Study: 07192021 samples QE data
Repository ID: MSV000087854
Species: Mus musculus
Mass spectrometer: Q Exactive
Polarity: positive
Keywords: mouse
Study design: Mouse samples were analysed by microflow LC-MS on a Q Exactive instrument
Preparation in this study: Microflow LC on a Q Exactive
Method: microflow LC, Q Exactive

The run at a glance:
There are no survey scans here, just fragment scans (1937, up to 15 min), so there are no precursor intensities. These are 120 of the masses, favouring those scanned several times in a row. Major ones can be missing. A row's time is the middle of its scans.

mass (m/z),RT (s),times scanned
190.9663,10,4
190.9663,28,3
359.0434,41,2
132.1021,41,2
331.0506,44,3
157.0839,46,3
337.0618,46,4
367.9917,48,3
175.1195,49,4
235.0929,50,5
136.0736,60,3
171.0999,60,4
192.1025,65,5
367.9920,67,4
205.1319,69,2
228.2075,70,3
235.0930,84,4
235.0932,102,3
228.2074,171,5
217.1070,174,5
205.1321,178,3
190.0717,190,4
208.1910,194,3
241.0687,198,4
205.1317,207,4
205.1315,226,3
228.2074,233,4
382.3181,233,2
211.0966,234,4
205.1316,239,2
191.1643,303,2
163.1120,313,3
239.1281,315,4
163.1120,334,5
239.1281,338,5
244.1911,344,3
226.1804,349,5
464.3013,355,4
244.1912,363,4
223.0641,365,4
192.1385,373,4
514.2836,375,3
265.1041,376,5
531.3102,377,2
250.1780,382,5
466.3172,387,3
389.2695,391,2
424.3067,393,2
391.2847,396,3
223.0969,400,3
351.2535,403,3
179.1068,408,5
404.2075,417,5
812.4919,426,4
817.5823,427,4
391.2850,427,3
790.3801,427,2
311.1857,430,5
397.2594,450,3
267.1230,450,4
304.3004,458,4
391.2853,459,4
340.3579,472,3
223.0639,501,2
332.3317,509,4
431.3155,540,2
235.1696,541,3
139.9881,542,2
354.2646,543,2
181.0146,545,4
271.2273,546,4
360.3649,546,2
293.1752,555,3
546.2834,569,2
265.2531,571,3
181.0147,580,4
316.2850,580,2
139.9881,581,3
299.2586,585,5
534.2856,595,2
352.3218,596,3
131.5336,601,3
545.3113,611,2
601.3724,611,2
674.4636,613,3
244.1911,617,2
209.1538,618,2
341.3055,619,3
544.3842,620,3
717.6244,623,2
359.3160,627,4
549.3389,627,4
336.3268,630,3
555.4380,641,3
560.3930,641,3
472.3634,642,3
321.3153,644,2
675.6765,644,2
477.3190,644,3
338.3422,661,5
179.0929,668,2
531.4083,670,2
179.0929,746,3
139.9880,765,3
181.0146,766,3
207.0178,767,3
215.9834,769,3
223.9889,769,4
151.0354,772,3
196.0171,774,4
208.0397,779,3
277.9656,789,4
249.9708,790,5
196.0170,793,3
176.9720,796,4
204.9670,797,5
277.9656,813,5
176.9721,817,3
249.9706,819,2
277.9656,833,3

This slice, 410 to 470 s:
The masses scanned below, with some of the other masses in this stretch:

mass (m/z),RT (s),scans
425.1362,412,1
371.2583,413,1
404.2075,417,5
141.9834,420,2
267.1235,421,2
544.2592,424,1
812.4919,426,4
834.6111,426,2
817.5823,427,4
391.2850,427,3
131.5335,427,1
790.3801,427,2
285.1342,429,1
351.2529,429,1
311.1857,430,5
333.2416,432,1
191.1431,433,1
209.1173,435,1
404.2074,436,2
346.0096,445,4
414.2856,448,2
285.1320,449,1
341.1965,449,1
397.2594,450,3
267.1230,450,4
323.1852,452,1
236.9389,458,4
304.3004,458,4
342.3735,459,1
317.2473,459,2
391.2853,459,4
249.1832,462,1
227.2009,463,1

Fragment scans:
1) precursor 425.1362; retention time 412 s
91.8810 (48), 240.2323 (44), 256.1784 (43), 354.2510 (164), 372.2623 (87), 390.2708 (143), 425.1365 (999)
Ion formula C22H26KO6+; adduct and structure open. Another ion of the same compound would help confirm this.

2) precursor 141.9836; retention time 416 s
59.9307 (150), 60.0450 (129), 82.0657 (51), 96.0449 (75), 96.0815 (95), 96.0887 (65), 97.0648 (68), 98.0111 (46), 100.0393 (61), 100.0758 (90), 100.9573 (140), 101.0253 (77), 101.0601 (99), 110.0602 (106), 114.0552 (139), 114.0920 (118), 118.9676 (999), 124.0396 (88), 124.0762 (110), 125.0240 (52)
Unknown.

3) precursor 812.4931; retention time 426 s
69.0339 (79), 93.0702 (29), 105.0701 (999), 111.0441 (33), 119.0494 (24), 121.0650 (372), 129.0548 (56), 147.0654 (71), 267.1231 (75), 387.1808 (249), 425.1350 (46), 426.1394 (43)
Low-mass fragments fit 147.0654 C6H11O4+, 129.0548 C6H9O3+, 121.0650 C8H9O+, 105.0701 C8H9+, 69.0339 C4H5O+.

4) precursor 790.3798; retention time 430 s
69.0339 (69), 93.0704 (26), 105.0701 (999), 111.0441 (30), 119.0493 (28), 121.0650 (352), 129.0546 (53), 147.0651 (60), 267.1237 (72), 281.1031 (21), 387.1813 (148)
Likely formula C22H26O6 ([2M+NH4]+, ion C44H56NO12+). Another ion of the same compound would help confirm this.
Peaks:
387.1813: C22H27O6+
267.1237: C14H19O5+
147.0651: C6H11O4+
129.0546: C6H9O3+
121.0650: C8H9O+
105.0701: C8H9+
69.0339: C4H5O+

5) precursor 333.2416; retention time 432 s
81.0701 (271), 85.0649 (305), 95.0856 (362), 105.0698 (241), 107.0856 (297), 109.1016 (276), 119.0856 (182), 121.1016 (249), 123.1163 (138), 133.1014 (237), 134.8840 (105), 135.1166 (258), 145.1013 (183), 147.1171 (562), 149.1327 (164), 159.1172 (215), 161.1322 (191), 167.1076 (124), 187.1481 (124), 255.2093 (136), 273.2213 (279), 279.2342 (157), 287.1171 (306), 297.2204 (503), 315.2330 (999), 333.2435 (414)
Likely formula C21H32O3 ([M+H]+, ion C21H33O3+).
Candidates for C21H32O3 [M+H]+, with the chance of each:
Alfaxalone, CC(=O)C1CCC2C3CCC4CC(O)CCC4(C)C3C(=O)CC12C 0.24
CC(=O)C1CCC2C3CCC4CCC(O)CC4(C)C3C(=O)CC12C 0.06
CC(=O)C1CCC2C3CCC4CCCC(O)C4(C)C3C(=O)CC12C 0.05
CC(=O)C1CCC2C3CCC4CC(O)C(=O)CC4(C)C3CCC12C 0.05
CC(=O)C1CCC2(C)C(CCC3C4CCC(=O)OC4(C)CCC32)C1 (in silico) 0.03
none of these 0.57
Peaks:
333.2435: precursor
315.2330: C21H31O2+ (H2O lost)
273.2213: C19H29O+ (C2H4O2 lost)
187.1481: C14H19+
167.1076: C10H15O2+
161.1322: C12H17+
159.1172: C12H15+
149.1327: C11H17+
147.1171: C11H15+
145.1013: C11H13+
135.1166: C10H15+
133.1014: C10H13+
123.1163: C9H15+
121.1016: C9H13+
119.0856: C9H11+
109.1016: C8H13+
107.0856: C8H11+
105.0698: C8H9+
95.0856: C7H11+
85.0649: C5H9O+
81.0701: C6H9+

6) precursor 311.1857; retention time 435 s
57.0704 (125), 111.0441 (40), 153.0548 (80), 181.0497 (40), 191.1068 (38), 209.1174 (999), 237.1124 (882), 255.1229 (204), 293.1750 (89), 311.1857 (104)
Likely formula C17H26O5 ([M+H]+, ion C17H27O5+).
Peaks:
311.1857: precursor
293.1750: C17H25O4+ (H2O lost)
255.1229: C13H19O5+ (C4H8 lost)
237.1124: C13H17O4+ (C4H10O lost)
209.1174: C12H17O3+
153.0548: C8H9O3+
57.0704: C4H9+

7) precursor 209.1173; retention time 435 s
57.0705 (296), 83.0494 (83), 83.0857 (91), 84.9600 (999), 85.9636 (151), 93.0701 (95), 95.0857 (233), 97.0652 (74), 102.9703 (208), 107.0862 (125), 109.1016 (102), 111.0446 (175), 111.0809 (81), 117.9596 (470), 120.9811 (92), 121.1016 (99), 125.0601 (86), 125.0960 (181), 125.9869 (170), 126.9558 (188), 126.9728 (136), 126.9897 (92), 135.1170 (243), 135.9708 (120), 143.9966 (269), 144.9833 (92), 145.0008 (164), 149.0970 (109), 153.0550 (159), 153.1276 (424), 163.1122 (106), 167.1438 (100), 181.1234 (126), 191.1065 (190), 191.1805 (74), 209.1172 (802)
Tentative composition C12H17O3+.

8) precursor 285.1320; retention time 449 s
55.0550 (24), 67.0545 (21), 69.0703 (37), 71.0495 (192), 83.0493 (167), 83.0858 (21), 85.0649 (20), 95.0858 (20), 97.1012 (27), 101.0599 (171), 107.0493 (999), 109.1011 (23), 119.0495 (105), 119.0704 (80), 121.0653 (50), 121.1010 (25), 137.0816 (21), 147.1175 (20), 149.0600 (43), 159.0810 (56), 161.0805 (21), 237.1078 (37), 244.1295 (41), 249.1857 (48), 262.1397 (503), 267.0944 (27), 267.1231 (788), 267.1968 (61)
Low-mass fragments fit 119.0704 C5H11O3+, 107.0493 C7H7O+, 101.0599 C5H9O2+, 83.0493 C5H7O+, 71.0495 C4H7O+.

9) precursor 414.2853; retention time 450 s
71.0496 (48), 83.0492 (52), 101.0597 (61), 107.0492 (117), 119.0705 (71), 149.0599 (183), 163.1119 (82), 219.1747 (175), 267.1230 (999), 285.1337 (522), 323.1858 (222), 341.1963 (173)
Ion formula C22H40NO6+; adduct and structure open. Some main peaks are unassigned, so the spectrum may be mixed.

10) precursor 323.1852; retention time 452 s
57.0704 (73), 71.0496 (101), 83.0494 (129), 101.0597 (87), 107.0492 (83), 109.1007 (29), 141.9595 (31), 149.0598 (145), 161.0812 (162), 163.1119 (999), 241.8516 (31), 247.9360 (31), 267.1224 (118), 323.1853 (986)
Tentative composition C18H27O5+.
Candidates for C18H26O5 [M+H]+, with the chance of each:
CC(C)(C)c1cc(CCC(=O)OCC2(CO)COC2)ccc1O (in silico) 0.14
none of these 0.86
Peaks:
323.1853: precursor
267.1224: C14H19O5+ (C4H8 lost)
163.1119: C11H15O+
161.0812: C7H13O4+
149.0598: C9H9O2+
107.0492: C7H7O+
101.0597: C5H9O2+
83.0494: C5H7O+
71.0496: C4H7O+
57.0704: C4H9+

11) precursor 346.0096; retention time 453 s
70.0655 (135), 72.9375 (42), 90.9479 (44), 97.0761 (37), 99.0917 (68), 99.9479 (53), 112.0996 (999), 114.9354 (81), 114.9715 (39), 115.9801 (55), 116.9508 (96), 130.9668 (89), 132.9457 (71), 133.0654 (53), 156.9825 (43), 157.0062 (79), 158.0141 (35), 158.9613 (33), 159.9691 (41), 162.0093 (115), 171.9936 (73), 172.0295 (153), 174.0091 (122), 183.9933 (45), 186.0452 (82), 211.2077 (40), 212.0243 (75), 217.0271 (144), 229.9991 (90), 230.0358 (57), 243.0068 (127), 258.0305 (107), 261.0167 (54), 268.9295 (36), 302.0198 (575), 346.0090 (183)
Likely iron adduct ion: FeC10H14N2O8+. A better scan would help confirm this.

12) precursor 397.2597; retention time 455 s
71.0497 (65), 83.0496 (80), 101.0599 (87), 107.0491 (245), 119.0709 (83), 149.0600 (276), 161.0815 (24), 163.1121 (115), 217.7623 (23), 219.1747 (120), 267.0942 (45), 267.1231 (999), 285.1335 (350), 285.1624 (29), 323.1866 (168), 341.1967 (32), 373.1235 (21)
[M+H]+ of C22H36O6, probably CC(C)(C)c1cc(CCC(=O)OCC(CO)(CO)CO)cc(C(C)(C)C)c1O. Class: Fatty Acyls.
Candidates for C22H36O6 [M+H]+, with the chance of each:
CC(C)(C)c1cc(CCC(=O)OCC(CO)(CO)CO)cc(C(C)(C)C)c1O 0.71
CC(C)(C)c1cc(CCC(=O)C(O)C(CO)(CO)CO)cc(C(C)(C)C)c1O 0.03
none of these 0.26
Peaks:
323.1866: C18H27O5+ (C4H10O lost)
285.1335: C14H21O6+
267.1231: C14H19O5+
219.1747: C15H23O+ from *Cc1cc(C(C)(C)C)c(O)c(C(C)(C)C)c1
163.1121: C11H15O+
149.0600: C9H9O2+
119.0709: C5H11O3+ from *CC(CO)(CO)CO
107.0491: C7H7O+ hydroxybenzyl
101.0599: C5H9O2+
83.0496: C5H7O+
71.0497: C4H7O+

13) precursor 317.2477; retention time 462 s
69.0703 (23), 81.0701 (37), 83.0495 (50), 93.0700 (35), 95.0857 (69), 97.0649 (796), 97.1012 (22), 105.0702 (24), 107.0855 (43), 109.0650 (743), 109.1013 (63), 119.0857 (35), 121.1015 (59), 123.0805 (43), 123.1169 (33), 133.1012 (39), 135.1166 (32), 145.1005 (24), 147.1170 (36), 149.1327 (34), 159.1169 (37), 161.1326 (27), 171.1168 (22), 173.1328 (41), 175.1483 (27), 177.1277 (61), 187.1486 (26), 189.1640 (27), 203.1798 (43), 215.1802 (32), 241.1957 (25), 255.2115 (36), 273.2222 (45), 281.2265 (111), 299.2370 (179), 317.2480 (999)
[M+H]+ of C21H32O2; best candidate, uncertain: 20-hydroxypregn-4-en-3-one, CC(O)C1CCC2C3CCC4=CC(=O)CCC4(C)C3CCC12C.
Candidates for C21H32O2 [M+H]+, with the chance of each:
20-hydroxypregn-4-en-3-one, CC(O)C1CCC2C3CCC4=CC(=O)CCC4(C)C3CCC12C 0.56
Calusterone, CC1CC2=CC(=O)CCC2(C)C2CCC3(C)C(CCC3(C)O)C12 0.07
CC1CC2=CC(=O)CCC2(C)C2CCC3(C)C(O)CCC3C12C 0.04
none of these 0.33
Peaks:
317.2480: precursor
299.2370: C21H31O+ (H2O lost)
281.2265: C21H29+ (2 H2O lost)
273.2222: C19H29O+ (C2H4O lost)
255.2115: C19H27+ (C2H6O2 lost)
215.1802: C16H23+
203.1798: C15H23+
177.1277: C12H17O+
173.1328: C13H17+
159.1169: C12H15+
149.1327: C11H17+
147.1170: C11H15+
135.1166: C10H15+
133.1012: C10H13+
123.1169: C9H15+
123.0805: C8H11O+
121.1015: C9H13+
119.0857: C9H11+
109.1013: C8H13+
109.0650: C7H9O+
107.0855: C8H11+
97.0649: C6H9O+
95.0857: C7H11+
93.0700: C7H9+
83.0495: C5H7O+
81.0701: C6H9+

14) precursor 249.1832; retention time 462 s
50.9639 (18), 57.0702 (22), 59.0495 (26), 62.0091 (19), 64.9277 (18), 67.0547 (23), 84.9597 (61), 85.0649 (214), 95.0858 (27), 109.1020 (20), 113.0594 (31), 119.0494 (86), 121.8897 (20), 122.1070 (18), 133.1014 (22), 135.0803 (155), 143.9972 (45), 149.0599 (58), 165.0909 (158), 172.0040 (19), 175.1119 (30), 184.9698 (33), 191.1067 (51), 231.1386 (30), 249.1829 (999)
Ion formula C14H26NaO2+; adduct and structure open. Another ion of the same compound would help confirm this.

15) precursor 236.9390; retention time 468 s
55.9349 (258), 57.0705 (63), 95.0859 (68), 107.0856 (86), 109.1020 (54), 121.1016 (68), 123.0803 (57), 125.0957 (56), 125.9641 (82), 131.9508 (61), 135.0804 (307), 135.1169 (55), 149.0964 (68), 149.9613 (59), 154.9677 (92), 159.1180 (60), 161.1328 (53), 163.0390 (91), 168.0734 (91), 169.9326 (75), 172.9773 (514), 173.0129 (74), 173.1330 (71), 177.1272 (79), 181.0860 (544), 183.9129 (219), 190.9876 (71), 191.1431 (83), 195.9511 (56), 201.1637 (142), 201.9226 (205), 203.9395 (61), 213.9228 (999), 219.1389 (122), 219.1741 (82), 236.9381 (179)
Reads as inorganic or metal-containing ion.

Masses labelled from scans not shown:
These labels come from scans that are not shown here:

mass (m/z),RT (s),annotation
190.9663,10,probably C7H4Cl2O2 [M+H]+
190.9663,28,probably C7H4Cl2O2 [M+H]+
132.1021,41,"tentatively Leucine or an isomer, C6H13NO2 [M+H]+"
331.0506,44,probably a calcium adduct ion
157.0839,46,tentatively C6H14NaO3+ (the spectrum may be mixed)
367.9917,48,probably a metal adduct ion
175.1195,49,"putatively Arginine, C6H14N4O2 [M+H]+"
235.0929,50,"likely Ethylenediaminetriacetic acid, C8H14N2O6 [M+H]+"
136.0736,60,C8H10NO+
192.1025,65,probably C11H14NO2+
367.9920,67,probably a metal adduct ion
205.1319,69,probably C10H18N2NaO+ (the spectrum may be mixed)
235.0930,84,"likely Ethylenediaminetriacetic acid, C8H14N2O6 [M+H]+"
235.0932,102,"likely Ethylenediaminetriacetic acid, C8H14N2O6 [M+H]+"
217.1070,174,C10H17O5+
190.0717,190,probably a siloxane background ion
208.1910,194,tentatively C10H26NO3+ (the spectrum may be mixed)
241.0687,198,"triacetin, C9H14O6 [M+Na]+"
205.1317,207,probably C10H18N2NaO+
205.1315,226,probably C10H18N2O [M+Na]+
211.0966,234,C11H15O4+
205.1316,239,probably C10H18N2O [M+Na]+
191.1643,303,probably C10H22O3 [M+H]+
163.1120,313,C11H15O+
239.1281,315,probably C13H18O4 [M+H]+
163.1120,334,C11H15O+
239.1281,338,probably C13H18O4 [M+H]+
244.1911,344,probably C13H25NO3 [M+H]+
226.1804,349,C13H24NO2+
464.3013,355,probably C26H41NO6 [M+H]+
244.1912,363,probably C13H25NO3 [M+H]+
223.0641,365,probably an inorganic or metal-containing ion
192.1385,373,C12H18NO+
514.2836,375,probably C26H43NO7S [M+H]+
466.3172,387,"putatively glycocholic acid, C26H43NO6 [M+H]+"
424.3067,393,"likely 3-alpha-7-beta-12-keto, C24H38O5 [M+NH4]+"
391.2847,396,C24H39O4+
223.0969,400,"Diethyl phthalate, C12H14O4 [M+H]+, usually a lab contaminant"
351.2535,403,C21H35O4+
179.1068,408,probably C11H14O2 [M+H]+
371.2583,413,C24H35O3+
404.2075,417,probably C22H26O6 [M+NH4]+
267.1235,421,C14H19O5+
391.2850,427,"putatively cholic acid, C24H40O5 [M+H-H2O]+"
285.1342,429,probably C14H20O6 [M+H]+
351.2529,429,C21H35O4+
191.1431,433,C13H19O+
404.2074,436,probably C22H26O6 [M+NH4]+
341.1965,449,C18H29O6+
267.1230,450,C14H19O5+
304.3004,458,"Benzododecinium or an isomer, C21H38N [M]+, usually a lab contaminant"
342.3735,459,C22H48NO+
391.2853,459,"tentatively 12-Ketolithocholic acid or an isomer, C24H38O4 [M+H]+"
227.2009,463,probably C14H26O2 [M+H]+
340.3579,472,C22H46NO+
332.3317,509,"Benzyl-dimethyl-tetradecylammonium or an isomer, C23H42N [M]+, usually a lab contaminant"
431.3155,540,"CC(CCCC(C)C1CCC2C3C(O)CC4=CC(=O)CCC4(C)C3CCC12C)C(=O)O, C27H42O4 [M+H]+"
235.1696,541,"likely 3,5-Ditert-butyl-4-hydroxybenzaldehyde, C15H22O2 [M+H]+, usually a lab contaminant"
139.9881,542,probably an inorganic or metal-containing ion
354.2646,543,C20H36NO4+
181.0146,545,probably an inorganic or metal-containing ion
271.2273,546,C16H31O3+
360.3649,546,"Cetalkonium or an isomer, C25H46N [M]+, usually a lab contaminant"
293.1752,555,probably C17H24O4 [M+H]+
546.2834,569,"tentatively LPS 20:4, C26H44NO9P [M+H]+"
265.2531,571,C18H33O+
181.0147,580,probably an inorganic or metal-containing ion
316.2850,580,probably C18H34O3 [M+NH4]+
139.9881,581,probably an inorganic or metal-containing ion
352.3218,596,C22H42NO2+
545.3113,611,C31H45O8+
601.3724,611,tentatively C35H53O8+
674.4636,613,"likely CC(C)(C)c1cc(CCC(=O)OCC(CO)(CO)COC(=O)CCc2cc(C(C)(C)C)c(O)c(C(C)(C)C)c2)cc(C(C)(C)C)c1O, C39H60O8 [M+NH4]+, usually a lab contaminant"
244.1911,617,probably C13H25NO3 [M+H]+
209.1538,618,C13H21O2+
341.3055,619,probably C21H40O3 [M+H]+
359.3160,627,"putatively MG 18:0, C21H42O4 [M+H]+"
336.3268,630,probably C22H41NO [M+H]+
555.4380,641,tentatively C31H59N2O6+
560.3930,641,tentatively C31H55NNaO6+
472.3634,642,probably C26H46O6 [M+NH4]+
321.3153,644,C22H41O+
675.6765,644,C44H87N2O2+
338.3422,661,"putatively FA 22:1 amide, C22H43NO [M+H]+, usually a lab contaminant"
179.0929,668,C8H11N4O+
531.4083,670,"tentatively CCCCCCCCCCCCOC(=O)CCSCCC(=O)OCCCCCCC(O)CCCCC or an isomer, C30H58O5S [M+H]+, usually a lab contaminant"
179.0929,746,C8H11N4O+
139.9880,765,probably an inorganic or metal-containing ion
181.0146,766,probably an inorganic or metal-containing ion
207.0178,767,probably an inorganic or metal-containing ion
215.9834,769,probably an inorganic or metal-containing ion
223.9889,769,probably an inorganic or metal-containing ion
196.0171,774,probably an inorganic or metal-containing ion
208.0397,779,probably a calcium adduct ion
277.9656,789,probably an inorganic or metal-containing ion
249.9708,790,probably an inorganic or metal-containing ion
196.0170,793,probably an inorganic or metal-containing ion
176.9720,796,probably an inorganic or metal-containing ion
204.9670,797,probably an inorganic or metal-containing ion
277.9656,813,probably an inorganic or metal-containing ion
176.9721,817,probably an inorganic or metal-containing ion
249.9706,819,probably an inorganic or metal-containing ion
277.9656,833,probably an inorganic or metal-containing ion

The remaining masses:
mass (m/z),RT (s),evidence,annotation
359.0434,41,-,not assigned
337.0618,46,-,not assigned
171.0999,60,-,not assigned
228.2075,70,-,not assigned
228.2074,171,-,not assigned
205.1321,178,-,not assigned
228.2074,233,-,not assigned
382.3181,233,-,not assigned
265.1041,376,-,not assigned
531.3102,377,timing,probably [M+NH4]+ of the molecule that gives 514.2836 (C26H43NO7S)
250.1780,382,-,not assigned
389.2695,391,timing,probably [M+H-H2O]+ of the molecule that gives 424.3067 (likely 3-alpha-7-beta-12-keto)
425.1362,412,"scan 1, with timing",probably [M+K]+ of the molecule that gives 404.2075 (C22H26O6)
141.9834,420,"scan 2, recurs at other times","not assigned (perhaps background, or a peak's tail)"
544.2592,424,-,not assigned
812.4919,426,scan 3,not assigned
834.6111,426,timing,probably [2M+NH4]+ of the molecule that gives 391.2850 (putatively cholic acid)
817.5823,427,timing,probably [2M+H]+ of the molecule that gives 391.2850 (putatively cholic acid)
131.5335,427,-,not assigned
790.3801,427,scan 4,probably C22H26O6 [2M+NH4]+
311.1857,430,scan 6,probably C17H26O5 [M+H]+
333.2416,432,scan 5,probably C21H32O3 [M+H]+
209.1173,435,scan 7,tentatively C12H17O3+
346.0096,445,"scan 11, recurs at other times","probably an iron adduct ion (perhaps background, or a peak's tail)"
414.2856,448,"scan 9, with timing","probably [M+NH4]+ of the molecule that gives 397.2594 (C22H36O6), usually a lab contaminant"
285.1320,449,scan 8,not assigned
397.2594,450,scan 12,"likely CC(C)(C)c1cc(CCC(=O)OCC(CO)(CO)CO)cc(C(C)(C)C)c1O, C22H36O6 [M+H]+, usually a lab contaminant"
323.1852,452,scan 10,tentatively C18H27O5+
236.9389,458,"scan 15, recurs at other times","probably an inorganic or metal-containing ion (perhaps background, or a peak's tail)"
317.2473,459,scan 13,"tentatively 20-hydroxypregn-4-en-3-one, C21H32O2 [M+H]+"
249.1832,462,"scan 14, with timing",probably [M+Na]+ of the molecule that gives 227.2009 (C14H26O2)
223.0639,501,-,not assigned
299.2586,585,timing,probably [M+H]+ of the molecule that gives 316.2850 (C18H34O3)
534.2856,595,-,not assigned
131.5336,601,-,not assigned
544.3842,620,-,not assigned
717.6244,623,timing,probably [2M+H]+ of the molecule that gives 359.3160 (putatively MG 18:0)
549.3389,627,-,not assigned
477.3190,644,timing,probably [M+Na]+ of the molecule that gives 472.3634 (C26H46O6)
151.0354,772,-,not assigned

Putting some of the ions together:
- At 375 s, 2 masses probably come from one molecule, C26H43NO7S: 514.2836 [M+H]+ and 531.3102 [M+NH4]+.
- At 393 s, 2 masses probably come from one molecule, likely 3-alpha-7-beta-12-keto (C24H38O5): 424.3067 [M+NH4]+ and 389.2695 [M+H-H2O]+.
- At 417 s, 2 masses probably come from one molecule, C22H26O6: 404.2075 [M+NH4]+ and 425.1362 [M+K]+.
- At 427 s, 3 masses probably come from one molecule, putatively cholic acid (C24H40O5): 391.2850 [M+H-H2O]+, 817.5823 [2M+H]+ and 834.6111 [2M+NH4]+.
- At 450 s, 2 masses probably come from one molecule, likely CC(C)(C)c1cc(CCC(=O)OCC(CO)(CO)CO)cc(C(C)(C)C)c1O (C22H36O6), usually a lab contaminant: 397.2594 [M+H]+ and 414.2856 [M+NH4]+.
- At 463 s, 2 masses probably come from one molecule, C14H26O2: 227.2009 [M+H]+ and 249.1832 [M+Na]+.
- At 580 s, 2 masses probably come from one molecule, C18H34O3: 316.2850 [M+NH4]+ and 299.2586 [M+H]+.
- At 627 s, 2 masses probably come from one molecule, putatively MG 18:0 (C21H42O4): 359.3160 [M+H]+ and 717.6244 [2M+H]+.
- At 642 s, 2 masses probably come from one molecule, C26H46O6: 472.3634 [M+NH4]+ and 477.3190 [M+Na]+.